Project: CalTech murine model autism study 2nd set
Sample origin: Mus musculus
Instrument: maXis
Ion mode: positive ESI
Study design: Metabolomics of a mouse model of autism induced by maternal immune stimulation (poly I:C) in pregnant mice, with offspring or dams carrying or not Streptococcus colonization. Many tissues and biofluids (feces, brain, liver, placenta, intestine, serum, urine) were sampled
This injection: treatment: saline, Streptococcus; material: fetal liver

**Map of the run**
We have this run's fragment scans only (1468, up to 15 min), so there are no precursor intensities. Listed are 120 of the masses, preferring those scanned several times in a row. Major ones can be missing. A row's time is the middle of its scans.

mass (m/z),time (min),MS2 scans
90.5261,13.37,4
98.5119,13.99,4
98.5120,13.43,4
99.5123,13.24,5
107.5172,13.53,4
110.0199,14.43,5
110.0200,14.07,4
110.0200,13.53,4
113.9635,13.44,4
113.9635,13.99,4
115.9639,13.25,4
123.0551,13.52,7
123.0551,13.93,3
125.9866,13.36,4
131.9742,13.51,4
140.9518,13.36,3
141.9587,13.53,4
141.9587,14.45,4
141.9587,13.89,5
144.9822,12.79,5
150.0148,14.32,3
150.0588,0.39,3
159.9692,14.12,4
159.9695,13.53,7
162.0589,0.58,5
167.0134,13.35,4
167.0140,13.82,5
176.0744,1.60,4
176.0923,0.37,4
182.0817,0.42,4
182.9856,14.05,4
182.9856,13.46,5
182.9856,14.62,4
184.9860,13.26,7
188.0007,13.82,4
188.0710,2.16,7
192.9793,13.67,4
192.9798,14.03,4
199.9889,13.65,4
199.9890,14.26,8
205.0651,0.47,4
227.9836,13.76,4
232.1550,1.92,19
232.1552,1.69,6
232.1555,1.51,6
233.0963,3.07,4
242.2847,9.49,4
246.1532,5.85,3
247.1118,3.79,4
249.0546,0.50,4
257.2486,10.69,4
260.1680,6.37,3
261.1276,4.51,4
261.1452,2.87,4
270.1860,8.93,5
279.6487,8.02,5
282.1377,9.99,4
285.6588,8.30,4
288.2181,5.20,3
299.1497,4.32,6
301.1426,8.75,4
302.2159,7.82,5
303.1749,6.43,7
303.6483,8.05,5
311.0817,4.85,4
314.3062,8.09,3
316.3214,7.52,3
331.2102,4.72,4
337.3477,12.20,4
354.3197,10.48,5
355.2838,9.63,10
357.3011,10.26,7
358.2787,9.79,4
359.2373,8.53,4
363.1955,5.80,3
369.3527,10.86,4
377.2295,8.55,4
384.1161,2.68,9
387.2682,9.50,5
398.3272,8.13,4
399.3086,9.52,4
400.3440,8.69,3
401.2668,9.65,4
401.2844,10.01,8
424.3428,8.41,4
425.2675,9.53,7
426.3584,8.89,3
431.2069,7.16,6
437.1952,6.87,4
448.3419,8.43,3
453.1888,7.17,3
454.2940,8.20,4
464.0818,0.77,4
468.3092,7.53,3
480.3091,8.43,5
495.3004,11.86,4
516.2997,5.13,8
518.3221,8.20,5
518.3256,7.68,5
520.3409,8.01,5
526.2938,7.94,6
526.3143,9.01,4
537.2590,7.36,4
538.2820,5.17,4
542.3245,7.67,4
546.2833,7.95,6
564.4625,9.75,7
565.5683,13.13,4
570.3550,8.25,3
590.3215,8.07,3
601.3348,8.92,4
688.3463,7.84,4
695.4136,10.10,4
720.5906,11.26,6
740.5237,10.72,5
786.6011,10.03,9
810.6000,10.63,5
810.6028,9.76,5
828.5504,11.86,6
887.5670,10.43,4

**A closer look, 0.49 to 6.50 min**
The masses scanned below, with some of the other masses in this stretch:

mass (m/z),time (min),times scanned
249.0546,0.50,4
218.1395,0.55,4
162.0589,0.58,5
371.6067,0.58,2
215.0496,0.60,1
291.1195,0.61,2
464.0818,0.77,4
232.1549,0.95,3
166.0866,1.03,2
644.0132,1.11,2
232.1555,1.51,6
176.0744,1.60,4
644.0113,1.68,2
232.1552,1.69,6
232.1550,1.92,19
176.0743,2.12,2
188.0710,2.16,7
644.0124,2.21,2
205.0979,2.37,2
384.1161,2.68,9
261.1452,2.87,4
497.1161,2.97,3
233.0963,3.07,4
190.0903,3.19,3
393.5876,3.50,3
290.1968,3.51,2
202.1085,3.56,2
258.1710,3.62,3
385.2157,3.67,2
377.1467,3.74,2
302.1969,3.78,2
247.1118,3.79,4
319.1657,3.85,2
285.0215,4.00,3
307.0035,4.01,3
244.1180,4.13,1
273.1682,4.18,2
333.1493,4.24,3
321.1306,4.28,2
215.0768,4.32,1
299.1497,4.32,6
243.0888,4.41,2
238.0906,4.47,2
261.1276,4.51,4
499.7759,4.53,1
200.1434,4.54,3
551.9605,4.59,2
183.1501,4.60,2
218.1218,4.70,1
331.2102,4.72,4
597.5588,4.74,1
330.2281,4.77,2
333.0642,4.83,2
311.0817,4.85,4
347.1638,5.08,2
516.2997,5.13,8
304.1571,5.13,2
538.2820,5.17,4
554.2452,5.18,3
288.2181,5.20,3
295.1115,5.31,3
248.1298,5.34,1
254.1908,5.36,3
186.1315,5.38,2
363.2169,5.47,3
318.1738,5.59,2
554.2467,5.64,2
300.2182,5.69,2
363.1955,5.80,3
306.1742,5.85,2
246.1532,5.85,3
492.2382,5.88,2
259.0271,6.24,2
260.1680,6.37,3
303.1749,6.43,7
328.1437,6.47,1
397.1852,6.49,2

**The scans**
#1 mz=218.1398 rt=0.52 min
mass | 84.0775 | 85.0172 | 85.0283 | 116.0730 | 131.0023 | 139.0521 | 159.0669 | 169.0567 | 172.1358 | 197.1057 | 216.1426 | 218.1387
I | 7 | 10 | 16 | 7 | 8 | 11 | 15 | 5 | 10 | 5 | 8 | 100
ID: Best ion formula, uncertain: C10H20NO4+.

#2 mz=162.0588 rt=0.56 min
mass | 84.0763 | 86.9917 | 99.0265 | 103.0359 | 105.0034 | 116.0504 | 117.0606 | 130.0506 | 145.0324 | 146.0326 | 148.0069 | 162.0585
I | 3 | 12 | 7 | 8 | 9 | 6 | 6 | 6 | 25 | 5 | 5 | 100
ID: Ion formula C6H12NO2S+; adduct and structure open. This scan alone may not settle the call.

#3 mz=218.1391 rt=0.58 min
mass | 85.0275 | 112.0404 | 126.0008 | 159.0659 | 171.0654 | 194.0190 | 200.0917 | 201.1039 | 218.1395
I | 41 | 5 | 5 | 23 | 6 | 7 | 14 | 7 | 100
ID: Ion formula C10H20NO4+; adduct and structure open.

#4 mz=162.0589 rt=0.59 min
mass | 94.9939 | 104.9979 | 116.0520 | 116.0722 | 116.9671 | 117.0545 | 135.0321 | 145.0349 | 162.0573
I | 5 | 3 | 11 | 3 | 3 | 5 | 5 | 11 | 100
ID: Best ion formula, uncertain: C6H12NO2S+.

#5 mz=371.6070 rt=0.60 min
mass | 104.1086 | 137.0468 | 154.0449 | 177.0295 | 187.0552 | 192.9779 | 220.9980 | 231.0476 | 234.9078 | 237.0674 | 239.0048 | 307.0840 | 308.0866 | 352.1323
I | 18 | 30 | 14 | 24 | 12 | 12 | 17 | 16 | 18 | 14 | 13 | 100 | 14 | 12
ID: Not annotated.

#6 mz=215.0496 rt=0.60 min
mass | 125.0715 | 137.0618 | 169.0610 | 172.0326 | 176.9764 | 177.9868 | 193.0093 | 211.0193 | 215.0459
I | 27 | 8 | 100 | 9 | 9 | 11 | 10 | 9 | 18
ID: Tentative formulas, best first: C8H11N2O3S+, score 0.11. Low-mass fragments fit 169.0610 C7H9N2O3+, 125.0715 C6H9N2O+.

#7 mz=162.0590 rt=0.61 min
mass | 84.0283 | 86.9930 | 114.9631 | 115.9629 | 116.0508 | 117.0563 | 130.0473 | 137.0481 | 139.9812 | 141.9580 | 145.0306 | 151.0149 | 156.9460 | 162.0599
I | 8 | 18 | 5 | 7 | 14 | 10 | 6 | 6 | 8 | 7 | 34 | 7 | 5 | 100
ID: Ion formula C6H12NO2S+; adduct and structure open. This scan alone may not settle the call.

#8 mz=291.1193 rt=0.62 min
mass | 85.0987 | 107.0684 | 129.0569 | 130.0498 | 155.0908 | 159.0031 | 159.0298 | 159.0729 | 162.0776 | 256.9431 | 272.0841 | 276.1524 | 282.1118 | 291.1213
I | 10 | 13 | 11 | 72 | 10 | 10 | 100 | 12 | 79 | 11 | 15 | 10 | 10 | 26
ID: Low-mass fragments fit 162.0776 C7H8N5+, 130.0498 C5H8NO3+.

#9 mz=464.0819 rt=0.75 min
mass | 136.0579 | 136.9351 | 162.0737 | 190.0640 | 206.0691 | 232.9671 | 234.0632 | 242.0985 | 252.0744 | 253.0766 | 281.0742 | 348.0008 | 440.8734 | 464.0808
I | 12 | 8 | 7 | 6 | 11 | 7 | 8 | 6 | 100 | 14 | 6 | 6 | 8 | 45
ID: [M+H]+ of C14H18N5O11P, probably N(6)-(1,2-dicarboxyethyl)-AMP, O=C(O)CC(Nc1ncnc2c1ncn2C1OC(COP(=O)(O)O)C(O)C1O)C(=O)O. Estimated probability 0.82.
Chance of each structure for C14H18N5O11P [M+H]+:
- 82% N(6)-(1,2-dicarboxyethyl)-AMP, O=C(O)CC(Nc1ncnc2c1ncn2C1OC(COP(=O)(O)O)C(O)C1O)C(=O)O
- 18% something else
Peak formulas, by exact mass:
- m/z 206.0691 C6H13N3O3P+
- m/z 252.0744 C7H15N3O5P+
- m/z 348.0008 C13H7N3O7P+
- m/z 464.0808 C14H19N5O11P+ precursor

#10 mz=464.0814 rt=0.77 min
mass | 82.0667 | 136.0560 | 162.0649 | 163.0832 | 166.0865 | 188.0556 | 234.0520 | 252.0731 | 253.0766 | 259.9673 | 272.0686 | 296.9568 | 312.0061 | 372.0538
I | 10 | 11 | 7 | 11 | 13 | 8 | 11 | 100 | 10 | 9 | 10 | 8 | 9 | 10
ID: [M+H]+ of C14H18N5O11P, probably N(6)-(1,2-dicarboxyethyl)-AMP, O=C(O)CC(Nc1ncnc2c1ncn2C1OC(COP(=O)(O)O)C(O)C1O)C(=O)O. Estimated probability 0.79.
Chance of each structure for C14H18N5O11P [M+H]+:
- 79% N(6)-(1,2-dicarboxyethyl)-AMP, O=C(O)CC(Nc1ncnc2c1ncn2C1OC(COP(=O)(O)O)C(O)C1O)C(=O)O
- 21% something else
Peak formulas, by exact mass:
- m/z 163.0832 C4H11N4O3+
- m/z 166.0865 C9H12NO2+
- m/z 188.0556 C7H10NO5+
- m/z 252.0731 C9H10N5O4+ from *n1cnc2c(NC(CC(=O)O)C(=O)O)ncnc21
- m/z 372.0538 C8H15N5O10P+

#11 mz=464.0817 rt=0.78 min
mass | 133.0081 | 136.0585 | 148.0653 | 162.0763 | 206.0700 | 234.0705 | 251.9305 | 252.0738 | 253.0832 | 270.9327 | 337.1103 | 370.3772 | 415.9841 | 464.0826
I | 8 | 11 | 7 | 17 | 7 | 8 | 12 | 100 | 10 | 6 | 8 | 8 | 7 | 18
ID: [M+H]+ of C14H18N5O11P, probably N(6)-(1,2-dicarboxyethyl)-AMP, O=C(O)CC(Nc1ncnc2c1ncn2C1OC(COP(=O)(O)O)C(O)C1O)C(=O)O. Estimated probability 0.82. Class: Purine nucleotides.
Chance of each structure for C14H18N5O11P [M+H]+:
- 82% N(6)-(1,2-dicarboxyethyl)-AMP, O=C(O)CC(Nc1ncnc2c1ncn2C1OC(COP(=O)(O)O)C(O)C1O)C(=O)O
- 18% something else
Peak formulas, by exact mass:
- m/z 162.0763 C6H12NO4+
- m/z 206.0700 C6H13N3O3P+
- m/z 464.0826 C14H19N5O11P+ precursor

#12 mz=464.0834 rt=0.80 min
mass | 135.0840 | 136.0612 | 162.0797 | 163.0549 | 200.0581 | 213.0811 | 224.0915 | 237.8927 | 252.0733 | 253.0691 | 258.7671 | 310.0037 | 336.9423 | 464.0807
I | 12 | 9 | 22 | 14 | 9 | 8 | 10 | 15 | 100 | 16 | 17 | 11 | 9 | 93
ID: [M+H]+ of C14H18N5O11P, probably N(6)-(1,2-dicarboxyethyl)-AMP, O=C(O)CC(Nc1ncnc2c1ncn2C1OC(COP(=O)(O)O)C(O)C1O)C(=O)O. Estimated probability 0.79.
Chance of each structure for C14H18N5O11P [M+H]+:
- 79% N(6)-(1,2-dicarboxyethyl)-AMP, O=C(O)CC(Nc1ncnc2c1ncn2C1OC(COP(=O)(O)O)C(O)C1O)C(=O)O
- 21% something else
Peak formulas, by exact mass:
- m/z 252.0733 C9H10N5O4+ from *n1cnc2c(NC(CC(=O)O)C(=O)O)ncnc21
- m/z 253.0691 C6H14N4O5P+
- m/z 464.0807 C14H19N5O11P+ precursor

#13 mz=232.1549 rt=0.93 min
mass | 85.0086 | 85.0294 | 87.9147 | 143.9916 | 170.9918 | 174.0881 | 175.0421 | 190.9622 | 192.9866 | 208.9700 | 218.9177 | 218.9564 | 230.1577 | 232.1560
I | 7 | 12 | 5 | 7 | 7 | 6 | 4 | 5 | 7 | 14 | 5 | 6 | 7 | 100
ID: Ion formula C11H22NO4+; adduct and structure open. This scan alone may not settle the call.

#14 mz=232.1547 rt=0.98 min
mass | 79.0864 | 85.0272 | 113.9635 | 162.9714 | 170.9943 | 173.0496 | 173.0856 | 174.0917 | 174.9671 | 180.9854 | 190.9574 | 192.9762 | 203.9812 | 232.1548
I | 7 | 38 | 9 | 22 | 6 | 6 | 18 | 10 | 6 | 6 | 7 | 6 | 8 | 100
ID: Ion formula C11H22NO4+; adduct and structure open. This scan alone may not settle the call.

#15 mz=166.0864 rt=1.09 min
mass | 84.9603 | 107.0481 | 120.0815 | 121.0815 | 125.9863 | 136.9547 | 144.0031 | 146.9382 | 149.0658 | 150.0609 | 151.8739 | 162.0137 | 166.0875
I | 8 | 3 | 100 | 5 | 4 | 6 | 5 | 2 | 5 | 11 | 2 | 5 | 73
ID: Likely formula C9H11NO2 ([M+H]+, ion C9H12NO2+). This scan alone may not settle the call. Estimated probability 0.88.
Chance of each structure for C9H11NO2 [M+H]+:
- 31% Phenylalanine, NC(Cc1ccccc1)C(=O)O
- 69% something else
Peak formulas, by exact mass:
- m/z 120.0815 C8H10N+
- m/z 166.0875 C9H12NO2+ precursor

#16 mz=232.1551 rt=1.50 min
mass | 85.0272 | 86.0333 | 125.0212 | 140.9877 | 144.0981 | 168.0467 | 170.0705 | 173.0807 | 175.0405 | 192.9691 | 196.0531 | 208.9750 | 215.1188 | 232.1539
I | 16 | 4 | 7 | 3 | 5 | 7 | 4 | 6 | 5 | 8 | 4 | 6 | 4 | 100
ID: Ion formula C11H22NO4+; adduct and structure open.

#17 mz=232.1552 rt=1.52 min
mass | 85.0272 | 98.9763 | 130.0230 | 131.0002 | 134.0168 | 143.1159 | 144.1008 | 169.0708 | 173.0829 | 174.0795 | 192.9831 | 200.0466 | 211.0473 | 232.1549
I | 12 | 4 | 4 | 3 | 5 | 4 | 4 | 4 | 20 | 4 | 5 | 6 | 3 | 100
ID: Ion formula C11H22NO4+; adduct and structure open.

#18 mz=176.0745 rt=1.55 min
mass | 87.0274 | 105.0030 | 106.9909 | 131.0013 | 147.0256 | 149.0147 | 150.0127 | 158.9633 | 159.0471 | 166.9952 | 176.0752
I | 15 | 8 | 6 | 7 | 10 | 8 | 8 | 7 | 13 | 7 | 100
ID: Ion formula C7H14NO2S+; adduct and structure open. This scan alone may not settle the call.

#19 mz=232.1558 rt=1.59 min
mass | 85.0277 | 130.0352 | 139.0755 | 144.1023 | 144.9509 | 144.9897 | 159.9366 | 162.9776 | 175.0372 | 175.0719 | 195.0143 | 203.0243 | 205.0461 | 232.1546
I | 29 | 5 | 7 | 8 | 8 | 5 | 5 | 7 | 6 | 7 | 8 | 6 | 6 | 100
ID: Ion formula C11H22NO4+; adduct and structure open. This scan alone may not settle the call.

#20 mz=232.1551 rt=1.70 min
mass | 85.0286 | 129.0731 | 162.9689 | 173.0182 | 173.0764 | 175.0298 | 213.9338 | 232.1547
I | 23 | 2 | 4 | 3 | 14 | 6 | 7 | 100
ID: Ion formula C11H22NO4+; adduct and structure open.

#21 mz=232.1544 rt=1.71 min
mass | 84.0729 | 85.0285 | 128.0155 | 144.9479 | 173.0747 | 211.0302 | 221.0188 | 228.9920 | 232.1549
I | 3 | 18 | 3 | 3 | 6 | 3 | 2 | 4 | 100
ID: Best ion formula, uncertain: C11H22NO4+.

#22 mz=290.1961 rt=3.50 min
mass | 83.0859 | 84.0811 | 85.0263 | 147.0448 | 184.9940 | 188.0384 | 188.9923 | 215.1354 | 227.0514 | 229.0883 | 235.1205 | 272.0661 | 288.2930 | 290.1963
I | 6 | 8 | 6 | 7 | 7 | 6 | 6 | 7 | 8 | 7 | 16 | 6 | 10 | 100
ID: Low-mass fragments fit 84.0811 C5H10N+, 83.0859 C6H11+. Often a marker: 84.0811 (lysine or pipecolate immonium); isomers are possible.

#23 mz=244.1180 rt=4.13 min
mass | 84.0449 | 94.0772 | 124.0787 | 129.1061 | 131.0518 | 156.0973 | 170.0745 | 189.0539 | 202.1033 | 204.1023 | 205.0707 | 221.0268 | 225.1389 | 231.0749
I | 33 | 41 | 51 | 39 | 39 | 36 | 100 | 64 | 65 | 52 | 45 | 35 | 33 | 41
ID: Low-mass fragments fit 84.0449 C4H6NO+. Often a marker: 84.0449 (glutamate or glutamine fragment); isomers are possible.

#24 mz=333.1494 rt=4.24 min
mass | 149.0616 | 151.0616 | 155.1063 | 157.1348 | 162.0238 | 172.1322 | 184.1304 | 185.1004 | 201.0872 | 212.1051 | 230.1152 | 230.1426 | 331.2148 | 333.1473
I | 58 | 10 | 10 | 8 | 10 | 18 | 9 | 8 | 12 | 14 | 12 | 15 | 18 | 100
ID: Low-mass fragments fit 151.0616 C6H7N4O+.

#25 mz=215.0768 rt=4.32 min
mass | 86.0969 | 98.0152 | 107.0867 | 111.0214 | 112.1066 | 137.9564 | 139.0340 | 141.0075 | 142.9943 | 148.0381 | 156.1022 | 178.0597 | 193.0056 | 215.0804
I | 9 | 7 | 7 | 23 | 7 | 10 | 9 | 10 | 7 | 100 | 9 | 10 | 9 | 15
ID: No confident match or formula.

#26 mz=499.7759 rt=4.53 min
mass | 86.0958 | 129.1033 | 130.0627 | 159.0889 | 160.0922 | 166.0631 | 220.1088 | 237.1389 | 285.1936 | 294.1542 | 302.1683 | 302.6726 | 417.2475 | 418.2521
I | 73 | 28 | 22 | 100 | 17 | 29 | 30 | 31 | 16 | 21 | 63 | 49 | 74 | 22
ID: Low-mass fragments fit 86.0958 C5H12N+. Often a marker: 86.0958 (leucine or isoleucine immonium); isomers are possible.

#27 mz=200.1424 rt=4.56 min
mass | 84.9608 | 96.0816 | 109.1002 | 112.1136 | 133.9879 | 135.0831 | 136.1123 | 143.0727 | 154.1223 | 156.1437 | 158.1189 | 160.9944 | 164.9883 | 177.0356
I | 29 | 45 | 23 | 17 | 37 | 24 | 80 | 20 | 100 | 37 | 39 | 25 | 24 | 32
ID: Low-mass fragments fit 136.1123 C9H14N+, 96.0816 C6H10N+.

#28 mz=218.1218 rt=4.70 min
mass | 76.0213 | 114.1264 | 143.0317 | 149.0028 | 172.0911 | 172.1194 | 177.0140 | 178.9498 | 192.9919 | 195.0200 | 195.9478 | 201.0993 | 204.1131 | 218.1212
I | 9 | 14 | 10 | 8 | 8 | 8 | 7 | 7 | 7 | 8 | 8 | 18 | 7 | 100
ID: Best ion formula, uncertain: C10H20NO2S+. This spectrum alone may not be enough to confirm it.

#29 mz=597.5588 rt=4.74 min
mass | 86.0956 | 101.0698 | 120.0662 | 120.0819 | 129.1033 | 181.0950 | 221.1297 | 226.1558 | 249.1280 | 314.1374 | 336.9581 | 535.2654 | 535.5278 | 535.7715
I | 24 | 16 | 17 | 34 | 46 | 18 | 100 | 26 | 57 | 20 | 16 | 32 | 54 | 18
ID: Low-mass fragments fit 120.0662 C4H10NO3+.

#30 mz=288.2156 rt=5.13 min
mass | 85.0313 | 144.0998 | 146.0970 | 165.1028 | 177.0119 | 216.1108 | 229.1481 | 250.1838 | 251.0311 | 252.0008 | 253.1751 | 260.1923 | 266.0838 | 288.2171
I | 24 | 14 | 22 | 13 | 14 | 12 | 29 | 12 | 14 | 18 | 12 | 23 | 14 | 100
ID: Best ion formula, uncertain: C15H30NO4+. This scan alone may not settle the call. Much of the strong signal is not assigned to this ion.

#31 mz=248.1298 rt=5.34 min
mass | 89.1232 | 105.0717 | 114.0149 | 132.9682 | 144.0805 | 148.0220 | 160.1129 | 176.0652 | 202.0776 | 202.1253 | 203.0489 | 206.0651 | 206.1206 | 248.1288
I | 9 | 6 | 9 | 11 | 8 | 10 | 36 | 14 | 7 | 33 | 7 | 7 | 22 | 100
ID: Ion formula C14H18NO3+; adduct and structure open. This scan alone may not settle the call.

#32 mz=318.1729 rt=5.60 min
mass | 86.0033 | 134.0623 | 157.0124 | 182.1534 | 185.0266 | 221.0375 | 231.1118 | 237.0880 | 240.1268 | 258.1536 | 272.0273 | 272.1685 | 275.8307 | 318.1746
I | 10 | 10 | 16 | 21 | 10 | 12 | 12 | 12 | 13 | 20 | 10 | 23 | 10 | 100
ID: Tentative formulas, best first: C15H28NO4S+, score 0.10. Neutral losses: C6H6 to 240.1268.

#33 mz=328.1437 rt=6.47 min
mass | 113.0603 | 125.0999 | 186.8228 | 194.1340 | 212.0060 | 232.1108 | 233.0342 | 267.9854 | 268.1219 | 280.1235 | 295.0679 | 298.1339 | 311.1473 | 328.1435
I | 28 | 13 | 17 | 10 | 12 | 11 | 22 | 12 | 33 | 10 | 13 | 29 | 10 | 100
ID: Neutral losses: CH2O to 298.1339, C2H4O2 to 268.1219. Low-mass fragments fit 113.0603 C6H9O2+.

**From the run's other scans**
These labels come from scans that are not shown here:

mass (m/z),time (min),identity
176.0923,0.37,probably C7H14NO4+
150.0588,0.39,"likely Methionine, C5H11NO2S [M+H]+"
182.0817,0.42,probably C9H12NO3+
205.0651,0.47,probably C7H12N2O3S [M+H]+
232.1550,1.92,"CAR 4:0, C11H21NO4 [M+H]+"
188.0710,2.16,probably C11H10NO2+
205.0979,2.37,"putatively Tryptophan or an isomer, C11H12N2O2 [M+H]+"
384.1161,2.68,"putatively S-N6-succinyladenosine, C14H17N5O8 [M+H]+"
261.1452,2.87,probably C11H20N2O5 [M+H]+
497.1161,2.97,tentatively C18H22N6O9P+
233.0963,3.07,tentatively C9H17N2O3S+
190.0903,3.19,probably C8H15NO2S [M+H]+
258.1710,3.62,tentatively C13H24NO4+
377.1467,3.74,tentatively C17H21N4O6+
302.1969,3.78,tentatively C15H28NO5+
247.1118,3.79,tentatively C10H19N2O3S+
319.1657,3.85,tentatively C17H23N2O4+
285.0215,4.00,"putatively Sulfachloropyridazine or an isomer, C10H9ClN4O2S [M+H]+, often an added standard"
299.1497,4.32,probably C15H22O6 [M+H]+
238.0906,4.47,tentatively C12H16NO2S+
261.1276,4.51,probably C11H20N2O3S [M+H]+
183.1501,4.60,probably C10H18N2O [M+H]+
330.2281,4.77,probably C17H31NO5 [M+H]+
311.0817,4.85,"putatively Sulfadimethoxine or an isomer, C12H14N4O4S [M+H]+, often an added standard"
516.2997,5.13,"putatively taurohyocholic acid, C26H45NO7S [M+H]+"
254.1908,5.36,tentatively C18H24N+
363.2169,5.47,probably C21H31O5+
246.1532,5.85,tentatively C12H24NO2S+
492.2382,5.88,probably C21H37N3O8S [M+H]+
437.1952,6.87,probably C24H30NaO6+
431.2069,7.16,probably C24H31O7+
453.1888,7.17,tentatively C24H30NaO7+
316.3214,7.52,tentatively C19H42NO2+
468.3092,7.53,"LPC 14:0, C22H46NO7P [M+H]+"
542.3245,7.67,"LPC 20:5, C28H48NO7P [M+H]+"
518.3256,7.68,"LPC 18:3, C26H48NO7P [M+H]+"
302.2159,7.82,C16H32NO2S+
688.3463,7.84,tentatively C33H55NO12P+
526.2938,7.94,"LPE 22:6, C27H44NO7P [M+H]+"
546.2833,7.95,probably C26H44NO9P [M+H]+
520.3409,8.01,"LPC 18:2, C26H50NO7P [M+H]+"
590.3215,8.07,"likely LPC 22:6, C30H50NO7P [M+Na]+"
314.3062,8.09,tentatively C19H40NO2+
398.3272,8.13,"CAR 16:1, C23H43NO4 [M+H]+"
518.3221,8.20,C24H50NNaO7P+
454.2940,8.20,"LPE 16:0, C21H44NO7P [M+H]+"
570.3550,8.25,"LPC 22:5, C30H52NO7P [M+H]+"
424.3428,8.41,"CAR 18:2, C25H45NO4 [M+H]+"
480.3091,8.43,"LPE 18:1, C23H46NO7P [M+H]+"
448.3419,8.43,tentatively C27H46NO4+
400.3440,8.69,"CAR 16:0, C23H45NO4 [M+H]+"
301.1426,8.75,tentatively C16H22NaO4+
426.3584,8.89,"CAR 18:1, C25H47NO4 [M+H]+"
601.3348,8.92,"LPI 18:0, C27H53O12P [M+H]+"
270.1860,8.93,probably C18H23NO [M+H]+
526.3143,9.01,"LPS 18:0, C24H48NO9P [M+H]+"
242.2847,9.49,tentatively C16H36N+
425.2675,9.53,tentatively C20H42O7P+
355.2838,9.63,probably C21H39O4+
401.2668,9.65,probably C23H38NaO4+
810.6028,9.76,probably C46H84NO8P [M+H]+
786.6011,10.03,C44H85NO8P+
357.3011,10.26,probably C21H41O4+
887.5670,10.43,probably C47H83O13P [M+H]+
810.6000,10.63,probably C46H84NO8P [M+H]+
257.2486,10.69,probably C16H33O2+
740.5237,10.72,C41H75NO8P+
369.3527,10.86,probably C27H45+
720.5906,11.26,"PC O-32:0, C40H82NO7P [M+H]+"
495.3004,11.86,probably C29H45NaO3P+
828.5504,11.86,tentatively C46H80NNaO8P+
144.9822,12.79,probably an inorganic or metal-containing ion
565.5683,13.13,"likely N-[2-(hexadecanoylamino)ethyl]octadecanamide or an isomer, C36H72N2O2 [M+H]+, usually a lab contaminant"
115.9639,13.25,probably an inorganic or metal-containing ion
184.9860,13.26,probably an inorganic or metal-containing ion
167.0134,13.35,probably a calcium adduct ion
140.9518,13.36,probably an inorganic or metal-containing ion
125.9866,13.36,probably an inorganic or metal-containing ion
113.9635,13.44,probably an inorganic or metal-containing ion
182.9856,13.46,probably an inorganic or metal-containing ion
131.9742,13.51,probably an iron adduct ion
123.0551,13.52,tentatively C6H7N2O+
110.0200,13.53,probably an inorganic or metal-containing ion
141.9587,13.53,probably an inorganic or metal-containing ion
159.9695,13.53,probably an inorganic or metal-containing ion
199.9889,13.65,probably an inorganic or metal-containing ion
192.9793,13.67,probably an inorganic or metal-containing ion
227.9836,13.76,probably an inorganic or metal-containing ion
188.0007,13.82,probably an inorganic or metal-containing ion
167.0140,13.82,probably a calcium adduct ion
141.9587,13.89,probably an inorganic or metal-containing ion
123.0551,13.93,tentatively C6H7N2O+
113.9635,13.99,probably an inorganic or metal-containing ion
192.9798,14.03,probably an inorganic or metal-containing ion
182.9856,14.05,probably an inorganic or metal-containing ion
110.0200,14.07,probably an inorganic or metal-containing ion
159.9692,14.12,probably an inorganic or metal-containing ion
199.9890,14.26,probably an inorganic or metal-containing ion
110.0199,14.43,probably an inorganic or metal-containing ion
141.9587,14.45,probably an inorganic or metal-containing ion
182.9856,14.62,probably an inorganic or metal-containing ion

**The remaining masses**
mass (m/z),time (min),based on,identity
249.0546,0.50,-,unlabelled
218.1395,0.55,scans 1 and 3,tentatively C10H20NO4+
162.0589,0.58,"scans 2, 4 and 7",probably C6H12NO2S+
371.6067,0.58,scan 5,unlabelled
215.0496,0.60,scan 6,unlabelled
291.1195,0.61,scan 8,unlabelled
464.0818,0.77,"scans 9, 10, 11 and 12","likely N(6)-(1,2-dicarboxyethyl)-AMP, C14H18N5O11P [M+H]+"
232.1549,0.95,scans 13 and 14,probably C11H22NO4+
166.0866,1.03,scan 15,probably C9H11NO2 [M+H]+
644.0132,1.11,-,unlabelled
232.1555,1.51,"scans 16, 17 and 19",probably C11H22NO4+
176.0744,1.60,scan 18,probably C7H14NO2S+
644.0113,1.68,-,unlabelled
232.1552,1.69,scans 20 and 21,probably C11H22NO4+
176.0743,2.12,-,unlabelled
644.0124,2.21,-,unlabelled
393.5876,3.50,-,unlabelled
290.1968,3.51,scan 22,unlabelled
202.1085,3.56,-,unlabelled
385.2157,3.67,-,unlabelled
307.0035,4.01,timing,"probably [M+Na]+ of the molecule that gives 285.0215 (putatively Sulfachloropyridazine or an isomer), often an added standard"
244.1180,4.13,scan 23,unlabelled
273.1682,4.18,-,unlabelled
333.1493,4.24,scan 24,unlabelled
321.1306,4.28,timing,probably [M+Na]+ of the molecule that gives 299.1497 (C15H22O6)
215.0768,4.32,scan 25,unlabelled
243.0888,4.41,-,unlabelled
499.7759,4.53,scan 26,unlabelled
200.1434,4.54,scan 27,unlabelled
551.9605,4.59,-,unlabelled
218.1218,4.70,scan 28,tentatively C10H20NO2S+
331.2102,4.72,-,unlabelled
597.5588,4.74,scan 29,unlabelled
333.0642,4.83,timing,"probably [M+Na]+ of the molecule that gives 311.0817 (putatively Sulfadimethoxine or an isomer), often an added standard"
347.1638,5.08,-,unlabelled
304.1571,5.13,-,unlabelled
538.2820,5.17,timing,probably [M+Na]+ of the molecule that gives 516.2997 (putatively taurohyocholic acid)
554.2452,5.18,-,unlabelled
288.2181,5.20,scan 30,tentatively C15H30NO4+ (the spectrum may be mixed)
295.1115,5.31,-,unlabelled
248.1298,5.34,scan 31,probably C14H18NO3+
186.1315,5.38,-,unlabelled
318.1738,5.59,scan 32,unlabelled
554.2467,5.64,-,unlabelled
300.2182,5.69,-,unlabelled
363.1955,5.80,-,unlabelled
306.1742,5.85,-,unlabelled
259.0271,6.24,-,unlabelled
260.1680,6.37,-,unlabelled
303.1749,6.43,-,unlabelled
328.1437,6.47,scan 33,unlabelled
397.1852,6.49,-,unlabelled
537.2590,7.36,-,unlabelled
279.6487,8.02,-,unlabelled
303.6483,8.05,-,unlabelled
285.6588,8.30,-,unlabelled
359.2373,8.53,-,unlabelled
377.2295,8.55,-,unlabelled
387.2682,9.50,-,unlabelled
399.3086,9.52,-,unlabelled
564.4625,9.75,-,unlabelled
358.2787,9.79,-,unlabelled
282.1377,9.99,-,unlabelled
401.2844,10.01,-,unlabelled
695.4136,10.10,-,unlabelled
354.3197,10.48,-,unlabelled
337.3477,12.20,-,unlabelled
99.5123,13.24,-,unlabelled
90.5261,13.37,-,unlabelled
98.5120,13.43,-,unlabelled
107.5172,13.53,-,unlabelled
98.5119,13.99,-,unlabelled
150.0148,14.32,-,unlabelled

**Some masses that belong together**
- At 4.00 min, 2 masses probably come from one molecule, putatively Sulfachloropyridazine or an isomer (C10H9ClN4O2S), often an added standard: 285.0215 [M+H]+ and 307.0035 [M+Na]+.
- At 4.32 min, 2 masses probably come from one molecule, C15H22O6: 299.1497 [M+H]+ and 321.1306 [M+Na]+.
- At 4.85 min, 2 masses probably come from one molecule, putatively Sulfadimethoxine or an isomer (C12H14N4O4S), often an added standard: 311.0817 [M+H]+ and 333.0642 [M+Na]+.
- At 5.13 min, 2 masses probably come from one molecule, putatively taurohyocholic acid (C26H45NO7S): 516.2997 [M+H]+ and 538.2820 [M+Na]+.